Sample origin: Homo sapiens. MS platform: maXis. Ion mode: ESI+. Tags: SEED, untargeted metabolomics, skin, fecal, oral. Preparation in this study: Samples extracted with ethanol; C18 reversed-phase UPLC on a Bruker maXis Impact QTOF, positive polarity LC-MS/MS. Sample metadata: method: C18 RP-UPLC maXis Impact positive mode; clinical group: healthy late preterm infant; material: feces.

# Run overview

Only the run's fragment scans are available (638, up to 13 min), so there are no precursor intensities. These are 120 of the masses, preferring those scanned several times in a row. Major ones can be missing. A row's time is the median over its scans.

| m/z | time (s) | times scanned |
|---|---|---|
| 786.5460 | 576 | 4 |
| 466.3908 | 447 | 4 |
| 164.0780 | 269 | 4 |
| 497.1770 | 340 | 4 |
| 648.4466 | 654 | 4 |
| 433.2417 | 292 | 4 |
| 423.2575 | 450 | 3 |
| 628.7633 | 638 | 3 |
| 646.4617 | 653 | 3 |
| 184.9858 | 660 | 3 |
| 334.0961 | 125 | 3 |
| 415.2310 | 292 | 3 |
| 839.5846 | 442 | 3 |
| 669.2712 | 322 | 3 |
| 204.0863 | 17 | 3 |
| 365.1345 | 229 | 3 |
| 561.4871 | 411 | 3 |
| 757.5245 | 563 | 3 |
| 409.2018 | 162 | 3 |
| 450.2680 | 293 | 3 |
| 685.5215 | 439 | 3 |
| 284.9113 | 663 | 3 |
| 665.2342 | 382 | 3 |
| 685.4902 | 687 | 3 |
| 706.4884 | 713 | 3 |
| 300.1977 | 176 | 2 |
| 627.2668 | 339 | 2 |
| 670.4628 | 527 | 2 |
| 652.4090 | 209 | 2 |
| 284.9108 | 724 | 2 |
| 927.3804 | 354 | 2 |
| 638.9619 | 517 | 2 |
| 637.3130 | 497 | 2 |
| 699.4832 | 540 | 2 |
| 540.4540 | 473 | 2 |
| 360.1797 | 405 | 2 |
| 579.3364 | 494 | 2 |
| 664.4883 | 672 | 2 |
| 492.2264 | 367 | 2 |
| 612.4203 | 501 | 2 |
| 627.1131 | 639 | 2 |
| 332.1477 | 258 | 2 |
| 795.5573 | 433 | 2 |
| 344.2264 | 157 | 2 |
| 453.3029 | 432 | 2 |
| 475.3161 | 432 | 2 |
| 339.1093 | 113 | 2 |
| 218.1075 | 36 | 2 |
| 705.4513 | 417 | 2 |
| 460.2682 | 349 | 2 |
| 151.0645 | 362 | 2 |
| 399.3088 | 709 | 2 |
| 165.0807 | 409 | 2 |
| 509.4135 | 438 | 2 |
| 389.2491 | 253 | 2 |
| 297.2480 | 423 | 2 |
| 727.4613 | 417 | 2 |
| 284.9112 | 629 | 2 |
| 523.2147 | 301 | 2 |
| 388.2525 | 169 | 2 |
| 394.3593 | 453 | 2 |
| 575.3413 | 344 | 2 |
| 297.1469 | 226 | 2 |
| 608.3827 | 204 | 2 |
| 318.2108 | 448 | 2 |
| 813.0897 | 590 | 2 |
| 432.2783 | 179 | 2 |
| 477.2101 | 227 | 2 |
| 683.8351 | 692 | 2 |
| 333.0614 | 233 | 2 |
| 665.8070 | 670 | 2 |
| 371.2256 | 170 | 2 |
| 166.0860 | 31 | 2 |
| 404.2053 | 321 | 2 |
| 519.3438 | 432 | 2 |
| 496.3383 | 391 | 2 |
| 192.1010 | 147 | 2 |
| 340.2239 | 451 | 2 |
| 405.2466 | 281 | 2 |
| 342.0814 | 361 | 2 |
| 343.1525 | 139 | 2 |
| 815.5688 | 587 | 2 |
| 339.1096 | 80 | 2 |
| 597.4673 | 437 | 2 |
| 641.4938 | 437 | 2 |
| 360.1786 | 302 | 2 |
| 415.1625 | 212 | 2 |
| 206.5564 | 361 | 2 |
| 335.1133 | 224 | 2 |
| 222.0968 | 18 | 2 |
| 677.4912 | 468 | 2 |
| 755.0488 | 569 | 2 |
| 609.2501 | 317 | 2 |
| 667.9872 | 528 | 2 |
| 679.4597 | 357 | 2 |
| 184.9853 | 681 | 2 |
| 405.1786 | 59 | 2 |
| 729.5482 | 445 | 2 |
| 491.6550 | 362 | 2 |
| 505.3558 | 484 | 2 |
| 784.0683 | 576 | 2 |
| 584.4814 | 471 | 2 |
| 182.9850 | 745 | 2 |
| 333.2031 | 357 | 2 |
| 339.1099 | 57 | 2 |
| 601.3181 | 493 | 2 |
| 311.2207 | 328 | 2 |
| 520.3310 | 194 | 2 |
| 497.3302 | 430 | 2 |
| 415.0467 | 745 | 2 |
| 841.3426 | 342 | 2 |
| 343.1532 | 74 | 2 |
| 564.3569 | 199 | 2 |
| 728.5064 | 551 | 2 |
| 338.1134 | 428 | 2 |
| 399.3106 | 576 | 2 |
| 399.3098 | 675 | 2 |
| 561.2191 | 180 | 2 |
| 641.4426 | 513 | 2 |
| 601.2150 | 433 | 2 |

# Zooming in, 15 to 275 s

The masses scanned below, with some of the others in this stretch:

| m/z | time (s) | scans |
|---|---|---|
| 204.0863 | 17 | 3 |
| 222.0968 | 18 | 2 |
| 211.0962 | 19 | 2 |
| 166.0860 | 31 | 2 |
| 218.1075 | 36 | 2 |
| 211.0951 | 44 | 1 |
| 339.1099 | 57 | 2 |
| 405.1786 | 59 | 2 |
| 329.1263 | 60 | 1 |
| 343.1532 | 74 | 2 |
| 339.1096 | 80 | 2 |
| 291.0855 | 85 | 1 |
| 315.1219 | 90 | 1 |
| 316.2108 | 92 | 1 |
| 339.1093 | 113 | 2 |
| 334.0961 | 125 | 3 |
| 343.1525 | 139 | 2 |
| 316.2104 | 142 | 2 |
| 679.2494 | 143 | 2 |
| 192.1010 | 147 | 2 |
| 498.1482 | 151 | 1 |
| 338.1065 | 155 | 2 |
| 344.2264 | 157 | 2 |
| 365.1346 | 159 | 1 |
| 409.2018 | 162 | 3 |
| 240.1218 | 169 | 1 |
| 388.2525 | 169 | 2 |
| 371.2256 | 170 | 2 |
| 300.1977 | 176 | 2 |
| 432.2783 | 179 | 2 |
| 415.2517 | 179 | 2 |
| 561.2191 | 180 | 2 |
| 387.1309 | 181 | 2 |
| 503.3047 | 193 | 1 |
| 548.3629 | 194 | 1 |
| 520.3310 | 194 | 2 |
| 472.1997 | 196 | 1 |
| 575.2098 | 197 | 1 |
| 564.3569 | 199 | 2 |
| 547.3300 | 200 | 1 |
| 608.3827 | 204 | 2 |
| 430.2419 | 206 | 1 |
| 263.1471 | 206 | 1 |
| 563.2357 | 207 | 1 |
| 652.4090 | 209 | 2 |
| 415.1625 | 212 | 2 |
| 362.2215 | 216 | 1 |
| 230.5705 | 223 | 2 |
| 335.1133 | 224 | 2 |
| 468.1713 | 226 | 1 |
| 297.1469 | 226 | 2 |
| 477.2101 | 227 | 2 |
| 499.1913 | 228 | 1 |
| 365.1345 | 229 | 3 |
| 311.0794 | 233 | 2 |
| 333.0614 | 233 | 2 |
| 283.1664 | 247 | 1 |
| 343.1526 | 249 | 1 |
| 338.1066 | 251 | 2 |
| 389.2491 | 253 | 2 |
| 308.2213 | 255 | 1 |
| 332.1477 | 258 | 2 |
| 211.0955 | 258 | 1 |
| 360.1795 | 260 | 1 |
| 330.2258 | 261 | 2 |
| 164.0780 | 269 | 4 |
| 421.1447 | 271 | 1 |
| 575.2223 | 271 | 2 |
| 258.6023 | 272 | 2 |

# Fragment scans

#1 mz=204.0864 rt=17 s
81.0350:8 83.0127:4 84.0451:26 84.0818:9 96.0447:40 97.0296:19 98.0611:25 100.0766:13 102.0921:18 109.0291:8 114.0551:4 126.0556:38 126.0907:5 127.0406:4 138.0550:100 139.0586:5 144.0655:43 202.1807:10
Likely formula C8H13NO5 ([M+H]+, ion C8H14NO5+). This scan alone may not settle the call. Estimated probability 0.71.
Candidates, with the chance of each:
  0.11 N-acetylglucosamine, CC(=O)NC1C(O)OC(CO)C(O)C1O as [M+H-H2O]+
  0.06 CC1=NC2C(O1)OC(CO)C(O)C2O as [M+H]+
  0.03 N-Acetyl-D-Mannosamine, CC(=O)NC(C=O)C(O)C(O)C(O)CO as [M+H-H2O]+
  0.80 not listed
Annotated peaks:
  m/z 144.0655 C6H10NO3+ (loss of C2H4O2)
  m/z 138.0550 C7H8NO2+
  m/z 126.0907 C7H12NO+ (loss of CH2O4)
  m/z 114.0551 C5H8NO2+ (loss of C3H6O3)
  m/z 96.0447 C5H6NO+ (loss of C3H8O4)
  m/z 84.0451 C4H6NO+ (loss of C4H8O4)
  m/z 83.0127 C4H3O2+ (loss of C4H11NO3)

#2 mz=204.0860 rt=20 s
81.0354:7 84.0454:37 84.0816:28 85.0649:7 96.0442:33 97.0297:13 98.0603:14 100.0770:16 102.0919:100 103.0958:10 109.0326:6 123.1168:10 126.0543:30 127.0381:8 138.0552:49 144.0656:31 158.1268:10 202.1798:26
Likely formula C8H13NO5 ([M+H]+, ion C8H14NO5+). Estimated probability 0.76.
Candidates, with the chance of each:
  0.13 N-acetylglucosamine, CC(=O)NC1C(O)OC(CO)C(O)C1O as [M+H-H2O]+
  0.06 CC1=NC2C(O1)OC(CO)C(O)C2O as [M+H]+
  0.03 N-Acetyl-D-Mannosamine, CC(=O)NC(C=O)C(O)C(O)C(O)CO as [M+H-H2O]+
  0.78 not listed
Annotated peaks:
  m/z 144.0656 C6H10NO3+ (loss of C2H4O2)
  m/z 138.0552 C7H8NO2+
  m/z 127.0381 C6H7O3+ (loss of C2H7NO2)
  m/z 126.0543 C6H8NO2+ (loss of C2H6O3)
  m/z 102.0919 C5H12NO+ (loss of C3H2O4)
  m/z 98.0603 C5H8NO+ (loss of C3H6O4)
  m/z 96.0442 C5H6NO+ (loss of C3H8O4)
  m/z 85.0649 C5H9O+ (loss of C3H5NO4)

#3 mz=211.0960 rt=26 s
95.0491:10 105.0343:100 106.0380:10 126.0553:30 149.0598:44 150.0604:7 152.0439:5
Composition C11H15O4+; not identified further. This scan alone may not settle the call.

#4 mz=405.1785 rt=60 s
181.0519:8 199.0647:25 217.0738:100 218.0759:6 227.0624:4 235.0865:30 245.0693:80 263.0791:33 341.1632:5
Tentative formulas, best first: C16H29N4O6S+, score 0.08.

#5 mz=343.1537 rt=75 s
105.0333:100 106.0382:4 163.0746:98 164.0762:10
Tentatively Di(propylene glycol) dibenzoate, CC(COCC(C)OC(=O)c1ccccc1)OC(=O)c1ccccc1 (C20H22O5, [M+H]+). Estimated probability 0.61. Likely class: Benzene and substituted derivatives.
Candidates for C20H22O5 [M+H]+, with the chance of each:
  0.61 Di(propylene glycol) dibenzoate, CC(COCC(C)OC(=O)c1ccccc1)OC(=O)c1ccccc1
  0.11 2-(2-benzoyloxypropoxy)propyl benzoate, CC(COC(=O)c1ccccc1)OCC(C)OC(=O)c1ccccc1
  0.10 3-(3-benzoyloxypropoxy)propyl benzoate, O=C(OCCCOCCCOC(=O)c1ccccc1)c1ccccc1
  0.09 2-(1-benzoyloxypropan-2-yloxy)propyl benzoate, CC(COC(=O)c1ccccc1)OC(C)COC(=O)c1ccccc1
  0.09 not listed
Annotated peaks:
  m/z 163.0746 C10H11O2+ (loss of C10H12O3)
  m/z 105.0333 C7H5O+

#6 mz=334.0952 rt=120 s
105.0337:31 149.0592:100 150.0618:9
Unassigned.

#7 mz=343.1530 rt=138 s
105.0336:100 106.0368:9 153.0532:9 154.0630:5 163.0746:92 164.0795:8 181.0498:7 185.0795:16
Tentatively Di(propylene glycol) dibenzoate, CC(COCC(C)OC(=O)c1ccccc1)OC(=O)c1ccccc1 (C20H22O5, [M+H]+). Estimated probability 0.59. Likely class: Benzene and substituted derivatives.
Candidates for C20H22O5 [M+H]+, with the chance of each:
  0.59 Di(propylene glycol) dibenzoate, CC(COCC(C)OC(=O)c1ccccc1)OC(=O)c1ccccc1
  0.11 2-(2-benzoyloxypropoxy)propyl benzoate, CC(COC(=O)c1ccccc1)OCC(C)OC(=O)c1ccccc1
  0.10 3-(3-benzoyloxypropoxy)propyl benzoate, O=C(OCCCOCCCOC(=O)c1ccccc1)c1ccccc1
  0.09 2-(1-benzoyloxypropan-2-yloxy)propyl benzoate, CC(COC(=O)c1ccccc1)OC(C)COC(=O)c1ccccc1
  0.11 not listed
Annotated peaks:
  m/z 185.0795 C9H13O4+ (loss of C11H10O)
  m/z 181.0498 C9H9O4+ (loss of C11H14O)
  m/z 163.0746 C10H11O2+ (loss of C10H12O3)
  m/z 105.0336 C7H5O+

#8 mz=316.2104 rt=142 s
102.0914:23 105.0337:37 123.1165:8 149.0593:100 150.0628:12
Likely formula C16H29NO5 ([M+H]+, ion C16H30NO5+). This scan alone may not settle the call. Estimated probability 0.83.
Candidates for C16H29NO5 [M+H]+, with the chance of each:
  0.09 COC(=O)CCC(=O)OCCN1C(C)(C)CC(O)CC1(C)C
  0.03 CC1(C)CC(OC(=O)CCCC(=O)O)CC(C)(C)N1CCO (in silico)
  0.88 not listed
Annotated peaks:
  m/z 149.0593 C9H9O2+
  m/z 123.1165 C9H15+ (loss of C7H15NO5)
  m/z 105.0337 C7H5O+
  m/z 102.0914 C5H12NO+

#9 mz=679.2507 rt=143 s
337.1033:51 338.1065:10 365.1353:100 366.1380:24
Tentative formulas, best first: C26H44N2NaO17+, score 0.08.

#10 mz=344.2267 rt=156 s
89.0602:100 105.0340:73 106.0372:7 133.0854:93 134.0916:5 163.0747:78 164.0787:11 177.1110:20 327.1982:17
Likely heptaethylene glycol, OCCOCCOCCOCCOCCOCCOCCO (C14H30O8, [M+NH4]+). Estimated probability 0.89. Likely class: Organooxygen compounds.
Candidates for C14H30O8 [M+NH4]+, with the chance of each:
  0.89 heptaethylene glycol, OCCOCCOCCOCCOCCOCCOCCO
  0.11 not listed
Annotated peaks:
  m/z 177.1110 C8H17O4+ (*CCOCCOCCOCCO)
  m/z 163.0747 C10H11O2+
  m/z 133.0854 C6H13O3+ (*CCOCCOCCO)
  m/z 105.0340 C7H5O+
  m/z 89.0602 C4H9O2+ (*CCOCCO)

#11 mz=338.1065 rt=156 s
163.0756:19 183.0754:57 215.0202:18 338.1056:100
Tentative composition C18H18NaO5+. The selected precursor is its M+1 isotope peak.

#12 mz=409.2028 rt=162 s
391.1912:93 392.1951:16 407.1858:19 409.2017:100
Tentative formulas, best first: C23H26FN4O2+, score 0.59. If right, neutral C23H25FN4O2, [M+H]+. Mass differences fit H2O to 391.1912.

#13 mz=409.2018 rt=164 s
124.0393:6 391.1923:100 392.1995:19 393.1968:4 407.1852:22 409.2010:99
Tentative formulas, best first: C23H26FN4O2+, score 0.73; C25H30ClN2O+, score 0.19. If right, neutral C23H25FN4O2, [M+H]+. Assuming C23H26FN4O2+: assigned ions: 391.1923 C23H24FN4O+, 124.0393 C6H6NO2+. Mass differences fit H2O to 391.1923.

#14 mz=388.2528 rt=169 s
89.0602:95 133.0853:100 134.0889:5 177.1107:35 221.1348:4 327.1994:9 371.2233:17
Likely Octaethylene glycol, OCCOCCOCCOCCOCCOCCOCCOCCO (C16H34O9, [M+NH4]+). Estimated probability 0.89. Likely class: Organooxygen compounds.
Candidates for C16H34O9 [M+NH4]+, with the chance of each:
  0.89 Octaethylene glycol, OCCOCCOCCOCCOCCOCCOCCOCCO
  0.11 not listed
Annotated peaks:
  m/z 327.1994 C14H31O8+ (*OCCOCCOCCOCCOCCOCCOCCO)
  m/z 177.1107 C8H17O4+ (*CCOCCOCCOCCO)
  m/z 133.0853 C6H13O3+ (*CCOCCOCCO)
  m/z 89.0602 C4H9O2+ (*CCOCCO)

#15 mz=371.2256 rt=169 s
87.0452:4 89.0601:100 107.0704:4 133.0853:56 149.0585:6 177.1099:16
Elutes with scan 14, and together they fit one molecule, C16H34O9, as [M+NH4]+ there and [M+H]+ here. C16H34O9, seen as [M+H]+; assigned to Octaethylene glycol, OCCOCCOCCOCCOCCOCCOCCOCCO. Estimated probability 0.92. Likely class: Organooxygen compounds.
Candidates for C16H34O9 [M+H]+, with the chance of each:
  0.92 Octaethylene glycol, OCCOCCOCCOCCOCCOCCOCCOCCO
  0.08 not listed
Annotated peaks:
  m/z 149.0585 C9H9O2+
  m/z 133.0853 C6H13O3+ (*CCOCCOCCO)
  m/z 107.0704 C4H11O3+ (*OCCOCCO)
  m/z 89.0601 C4H9O2+ (*CCOCCO)

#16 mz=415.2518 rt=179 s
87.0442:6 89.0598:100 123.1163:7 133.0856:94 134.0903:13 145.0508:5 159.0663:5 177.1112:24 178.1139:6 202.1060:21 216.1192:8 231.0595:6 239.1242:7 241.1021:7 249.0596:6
Likely Nonaethylene glycol, OCCOCCOCCOCCOCCOCCOCCOCCOCCO (C18H38O10, [M+H]+). This scan alone may not settle the call. Estimated probability 0.76.
Candidates for C18H38O10 [M+H]+, with the chance of each:
  0.76 Nonaethylene glycol, OCCOCCOCCOCCOCCOCCOCCOCCOCCO
  0.24 not listed
Annotated peaks:
  m/z 177.1112 C8H17O4+ (*CCOCCOCCOCCO)
  m/z 133.0856 C6H13O3+ (*CCOCCOCCO)
  m/z 123.1163 C9H15+
  m/z 89.0598 C4H9O2+ (*CCOCCO)
  m/z 87.0442 C4H7O2+

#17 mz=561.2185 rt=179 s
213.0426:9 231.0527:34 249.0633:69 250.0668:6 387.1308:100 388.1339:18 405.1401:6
Tentative formulas, best first: C29H34N2NaO8+, score 0.15.

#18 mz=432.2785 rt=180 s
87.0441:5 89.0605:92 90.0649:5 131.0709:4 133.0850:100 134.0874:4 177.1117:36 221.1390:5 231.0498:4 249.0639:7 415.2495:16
Elutes with scan 16, and together they fit one molecule, C18H38O10, as [M+H]+ there and [M+NH4]+ here. Tentatively Nonaethylene glycol, OCCOCCOCCOCCOCCOCCOCCOCCOCCO (C18H38O10, [M+NH4]+). Another ion of the same compound would help confirm this. Estimated probability 0.57.
Annotated peaks:
  m/z 221.1390 C10H21O5+
  m/z 177.1117 C8H17O4+
  m/z 133.0850 C6H13O3+
  m/z 131.0709 C6H11O3+
  m/z 87.0441 C4H7O2+

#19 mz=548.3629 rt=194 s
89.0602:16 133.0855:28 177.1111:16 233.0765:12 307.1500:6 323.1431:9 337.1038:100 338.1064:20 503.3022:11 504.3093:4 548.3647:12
Composition C24H54NO12+; not identified further. This scan alone may not settle the call. Much of the strong signal is not assigned to this ion.

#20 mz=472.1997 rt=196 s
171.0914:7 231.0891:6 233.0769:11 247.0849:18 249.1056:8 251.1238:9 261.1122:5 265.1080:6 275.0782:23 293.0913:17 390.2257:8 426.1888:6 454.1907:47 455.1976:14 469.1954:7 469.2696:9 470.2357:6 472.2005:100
Mass differences fit H2O to 454.1907. Small ions: 171.0914 C11H11N2+.

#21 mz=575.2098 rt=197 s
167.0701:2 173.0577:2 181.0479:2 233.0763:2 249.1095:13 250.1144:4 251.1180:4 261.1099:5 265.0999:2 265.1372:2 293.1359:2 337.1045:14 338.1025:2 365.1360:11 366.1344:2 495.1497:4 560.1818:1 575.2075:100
[M+Na]+ of C27H36O12; probably Lyoniside, COc1cc(C2c3c(cc(OC)c(O)c3OC)CC(CO)C2COC2OCC(O)C(O)C2O)cc(OC)c1O or a near isomer. Estimated probability 0.87.
Candidates for C27H36O12 [M+Na]+, with the chance of each:
  0.42 Lyoniside, COc1cc(C2c3c(cc(OC)c(O)c3OC)CC(CO)C2COC2OCC(O)C(O)C2O)cc(OC)c1O
  0.58 not listed
Annotated peaks:
  m/z 575.2075 precursor
  m/z 560.1818 C26H33NaO12+•
  m/z 495.1497 C23H27O12+ (loss of C4H9Na)
  m/z 365.1360 C20H22NaO5+
  m/z 337.1045 C18H18NaO5+
  m/z 265.0999 C21H13+
  m/z 249.1095 C12H18NaO4+
  m/z 173.0577 C9H10NaO2+
  m/z 167.0701 C9H11O3+

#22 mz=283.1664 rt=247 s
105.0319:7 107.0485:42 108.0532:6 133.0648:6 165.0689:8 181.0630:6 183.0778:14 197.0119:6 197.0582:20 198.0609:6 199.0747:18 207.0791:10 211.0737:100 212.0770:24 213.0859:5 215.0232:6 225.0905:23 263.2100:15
Tentative composition C19H23O2+. Estimated probability 0.64.
Annotated peaks:
  m/z 225.0905 C15H13O2+ (loss of C4H10)
  m/z 211.0737 C14H11O2+ (loss of C5H12)
  m/z 199.0747 C13H11O2+ (loss of C6H12)
  m/z 197.0582 C13H9O2+ (loss of C6H14)
  m/z 165.0689 C13H9+ (loss of C6H14O2)
  m/z 133.0648 C9H9O+ (loss of C10H14O)
  m/z 107.0485 C7H7O+ (loss of C12H16O)

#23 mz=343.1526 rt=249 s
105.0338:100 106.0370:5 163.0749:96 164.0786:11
Tentatively Di(propylene glycol) dibenzoate, CC(COCC(C)OC(=O)c1ccccc1)OC(=O)c1ccccc1 (C20H22O5, [M+H]+). Estimated probability 0.60. Likely class: Benzene and substituted derivatives.
Candidates for C20H22O5 [M+H]+, with the chance of each:
  0.60 Di(propylene glycol) dibenzoate, CC(COCC(C)OC(=O)c1ccccc1)OC(=O)c1ccccc1
  0.11 2-(2-benzoyloxypropoxy)propyl benzoate, CC(COC(=O)c1ccccc1)OCC(C)OC(=O)c1ccccc1
  0.10 3-(3-benzoyloxypropoxy)propyl benzoate, O=C(OCCCOCCCOC(=O)c1ccccc1)c1ccccc1
  0.09 2-(1-benzoyloxypropan-2-yloxy)propyl benzoate, CC(COC(=O)c1ccccc1)OC(C)COC(=O)c1ccccc1
  0.10 not listed
Annotated peaks:
  m/z 163.0749 C10H11O2+ (loss of C10H12O3)
  m/z 105.0338 C7H5O+

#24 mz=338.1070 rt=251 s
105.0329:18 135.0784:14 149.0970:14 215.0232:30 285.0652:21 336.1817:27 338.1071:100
Tentative composition C18H18NaO5+. The selected precursor is its M+1 isotope peak.

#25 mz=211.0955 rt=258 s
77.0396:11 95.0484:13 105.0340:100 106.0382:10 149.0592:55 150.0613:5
Likely 2-(2-Hydroxyethoxy)ethyl benzoate, O=C(OCCOCCO)c1ccccc1 (C11H14O4, [M+H]+). Estimated probability 0.74. Likely class: Benzene and substituted derivatives.
Candidates for C11H14O4 [M+H]+, with the chance of each:
  0.74 2-(2-Hydroxyethoxy)ethyl benzoate, O=C(OCCOCCO)c1ccccc1
  0.26 not listed
Annotated peaks:
  m/z 149.0592 C9H9O2+ (*CCOC(=O)c1ccccc1)
  m/z 105.0340 C7H5O+ benzoyl
  m/z 95.0484 C6H7O+ (loss of C5H8O3)

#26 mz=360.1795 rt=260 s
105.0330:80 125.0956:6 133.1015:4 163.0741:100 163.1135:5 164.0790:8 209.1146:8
Tentatively Di(propylene glycol) dibenzoate, CC(COCC(C)OC(=O)c1ccccc1)OC(=O)c1ccccc1 (C20H22O5, [M+NH4]+). Estimated probability 0.62. Likely class: Benzene and substituted derivatives.
Candidates for C20H22O5 [M+NH4]+, with the chance of each:
  0.62 Di(propylene glycol) dibenzoate, CC(COCC(C)OC(=O)c1ccccc1)OC(=O)c1ccccc1
  0.14 2-(2-benzoyloxypropoxy)propyl benzoate, CC(COC(=O)c1ccccc1)OCC(C)OC(=O)c1ccccc1
  0.06 2-(1-benzoyloxypropan-2-yloxy)propyl benzoate, CC(COC(=O)c1ccccc1)OC(C)COC(=O)c1ccccc1
  0.04 3-(3-benzoyloxypropoxy)propyl benzoate, O=C(OCCCOCCCOC(=O)c1ccccc1)c1ccccc1
  0.14 not listed
Annotated peaks:
  m/z 163.0741 C10H11O2+ (loss of C10H15NO3)
  m/z 133.1015 C10H13+
  m/z 125.0956 C8H13O+
  m/z 105.0330 C7H5O+

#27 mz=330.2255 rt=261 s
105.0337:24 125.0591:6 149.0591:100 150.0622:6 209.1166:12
Likely formula C17H28O5 ([M+NH4]+, ion C17H32NO5+). This scan alone may not settle the call. Estimated probability 0.76.
Annotated peaks:
  m/z 149.0591 C9H9O2+
  m/z 125.0591 C7H9O2+
  m/z 105.0337 C7H5O+

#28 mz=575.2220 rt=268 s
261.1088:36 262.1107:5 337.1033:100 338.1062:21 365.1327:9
Tentative composition C31H36NaO9+. Estimated probability 0.60.
Annotated peaks:
  m/z 337.1033 C18H18NaO5+
  m/z 261.1088 C13H18NaO4+

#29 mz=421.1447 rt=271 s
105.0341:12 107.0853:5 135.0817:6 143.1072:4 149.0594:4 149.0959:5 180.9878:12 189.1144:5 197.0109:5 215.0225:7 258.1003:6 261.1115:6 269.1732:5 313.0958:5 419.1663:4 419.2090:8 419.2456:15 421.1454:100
Tentative composition C19H26NaO9+. This scan alone may not settle the call.

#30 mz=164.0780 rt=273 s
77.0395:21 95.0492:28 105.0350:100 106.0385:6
Composition C10H11O2+; not identified further. The selected precursor is its M+1 isotope peak.

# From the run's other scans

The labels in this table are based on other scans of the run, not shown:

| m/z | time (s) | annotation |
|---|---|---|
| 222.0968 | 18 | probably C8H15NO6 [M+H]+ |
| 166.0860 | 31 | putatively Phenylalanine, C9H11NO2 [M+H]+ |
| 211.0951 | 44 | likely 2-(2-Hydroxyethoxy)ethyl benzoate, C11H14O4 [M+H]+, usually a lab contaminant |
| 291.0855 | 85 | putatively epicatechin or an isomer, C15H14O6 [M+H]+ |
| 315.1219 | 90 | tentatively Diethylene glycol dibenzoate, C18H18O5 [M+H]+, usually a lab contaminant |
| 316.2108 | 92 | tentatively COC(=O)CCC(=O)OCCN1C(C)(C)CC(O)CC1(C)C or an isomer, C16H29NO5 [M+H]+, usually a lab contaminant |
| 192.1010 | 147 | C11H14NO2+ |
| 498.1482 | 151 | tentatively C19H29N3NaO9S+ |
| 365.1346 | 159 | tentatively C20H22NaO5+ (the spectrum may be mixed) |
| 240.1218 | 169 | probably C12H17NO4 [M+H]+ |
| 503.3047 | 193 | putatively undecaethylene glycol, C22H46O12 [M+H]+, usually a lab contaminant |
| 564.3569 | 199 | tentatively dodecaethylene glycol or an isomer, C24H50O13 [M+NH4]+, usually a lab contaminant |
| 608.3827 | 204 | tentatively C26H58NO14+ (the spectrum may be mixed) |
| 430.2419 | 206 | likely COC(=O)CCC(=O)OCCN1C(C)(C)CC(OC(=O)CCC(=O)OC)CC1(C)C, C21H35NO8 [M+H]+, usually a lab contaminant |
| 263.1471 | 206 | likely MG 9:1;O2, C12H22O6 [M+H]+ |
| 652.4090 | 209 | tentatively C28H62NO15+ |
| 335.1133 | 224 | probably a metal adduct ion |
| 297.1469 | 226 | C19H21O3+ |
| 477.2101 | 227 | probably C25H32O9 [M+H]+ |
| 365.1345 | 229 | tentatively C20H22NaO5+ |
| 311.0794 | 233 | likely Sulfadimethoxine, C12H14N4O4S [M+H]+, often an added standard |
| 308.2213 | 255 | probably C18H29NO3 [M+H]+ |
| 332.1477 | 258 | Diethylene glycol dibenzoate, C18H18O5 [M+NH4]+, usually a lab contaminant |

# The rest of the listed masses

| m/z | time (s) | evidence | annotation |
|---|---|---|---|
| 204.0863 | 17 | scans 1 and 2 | probably C8H13NO5 [M+H]+ |
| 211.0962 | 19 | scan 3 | probably C11H15O4+ |
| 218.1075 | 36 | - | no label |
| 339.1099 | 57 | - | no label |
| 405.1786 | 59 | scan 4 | no label |
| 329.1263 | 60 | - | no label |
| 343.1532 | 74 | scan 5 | tentatively Di(propylene glycol) dibenzoate, C20H22O5 [M+H]+, usually a lab contaminant |
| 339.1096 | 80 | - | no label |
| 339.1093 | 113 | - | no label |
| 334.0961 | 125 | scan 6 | no label |
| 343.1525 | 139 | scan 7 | tentatively Di(propylene glycol) dibenzoate, C20H22O5 [M+H]+, usually a lab contaminant |
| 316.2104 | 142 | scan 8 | probably C16H29NO5 [M+H]+ |
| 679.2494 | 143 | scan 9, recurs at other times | no label (perhaps background, or a peak's tail) |
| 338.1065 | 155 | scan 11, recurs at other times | perhaps an isotope peak of C18H18NaO5+ (perhaps background, or a peak's tail) |
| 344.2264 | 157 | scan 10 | likely heptaethylene glycol, C14H30O8 [M+NH4]+, usually a lab contaminant |
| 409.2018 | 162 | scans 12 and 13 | no label |
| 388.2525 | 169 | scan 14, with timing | probably [M+NH4]+ of the molecule that gives 371.2256 (Octaethylene glycol), usually a lab contaminant |
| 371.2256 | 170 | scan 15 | Octaethylene glycol, C16H34O9 [M+H]+, usually a lab contaminant |
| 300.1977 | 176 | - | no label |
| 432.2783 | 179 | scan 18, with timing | probably [M+NH4]+ of the molecule that gives 415.2517 (likely Nonaethylene glycol), usually a lab contaminant |
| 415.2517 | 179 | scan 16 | likely Nonaethylene glycol, C18H38O10 [M+H]+, usually a lab contaminant |
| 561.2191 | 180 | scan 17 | no label |
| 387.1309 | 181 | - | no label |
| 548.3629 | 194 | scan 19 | probably C24H54NO12+ (the spectrum may be mixed) |
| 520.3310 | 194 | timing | probably [M+NH4]+ of the molecule that gives 503.3047 (putatively undecaethylene glycol), usually a lab contaminant |
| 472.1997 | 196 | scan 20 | no label |
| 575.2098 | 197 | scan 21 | likely Lyoniside or an isomer, C27H36O12 [M+Na]+ |
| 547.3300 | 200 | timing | probably [M+H]+ of the molecule that gives 564.3569 (tentatively dodecaethylene glycol or an isomer), usually a lab contaminant |
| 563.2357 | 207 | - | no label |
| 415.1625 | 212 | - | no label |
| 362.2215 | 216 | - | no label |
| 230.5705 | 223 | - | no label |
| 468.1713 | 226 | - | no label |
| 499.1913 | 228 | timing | probably [M+Na]+ of the molecule that gives 477.2101 (C25H32O9) |
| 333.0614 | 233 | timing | probably [M+Na]+ of the molecule that gives 311.0794 (likely Sulfadimethoxine), often an added standard |
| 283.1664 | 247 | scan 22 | tentatively C19H23O2+ |
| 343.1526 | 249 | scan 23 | tentatively Di(propylene glycol) dibenzoate, C20H22O5 [M+H]+, usually a lab contaminant |
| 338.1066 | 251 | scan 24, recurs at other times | perhaps an isotope peak of C18H18NaO5+ (perhaps background, or a peak's tail) |
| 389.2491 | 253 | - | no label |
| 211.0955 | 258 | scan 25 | likely 2-(2-Hydroxyethoxy)ethyl benzoate, C11H14O4 [M+H]+, usually a lab contaminant |
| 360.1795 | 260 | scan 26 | tentatively Di(propylene glycol) dibenzoate, C20H22O5 [M+NH4]+, usually a lab contaminant |
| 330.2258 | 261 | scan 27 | probably C17H28O5 [M+NH4]+ |
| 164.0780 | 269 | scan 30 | perhaps an isotope peak of C10H11O2+ |
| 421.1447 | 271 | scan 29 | tentatively C19H26NaO9+ |
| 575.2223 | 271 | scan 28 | tentatively C31H36NaO9+ |
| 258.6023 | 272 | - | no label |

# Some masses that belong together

- At 170 s, 2 masses probably come from one molecule, Octaethylene glycol (C16H34O9), usually a lab contaminant: 371.2256 [M+H]+ and 388.2525 [M+NH4]+.
- At 179 s, 2 masses probably come from one molecule, likely Nonaethylene glycol (C18H38O10), usually a lab contaminant: 415.2517 [M+H]+ and 432.2783 [M+NH4]+.
- At 193 s, 2 masses probably come from one molecule, putatively undecaethylene glycol (C22H46O12), usually a lab contaminant: 503.3047 [M+H]+ and 520.3310 [M+NH4]+.
- At 199 s, 2 masses probably come from one molecule, tentatively dodecaethylene glycol or an isomer (C24H50O13), usually a lab contaminant: 564.3569 [M+NH4]+ and 547.3300 [M+H]+.
- At 227 s, 2 masses probably come from one molecule, C25H32O9: 477.2101 [M+H]+ and 499.1913 [M+Na]+.
- At 233 s, 2 masses probably come from one molecule, likely Sulfadimethoxine (C12H14N4O4S), often an added standard: 311.0794 [M+H]+ and 333.0614 [M+Na]+.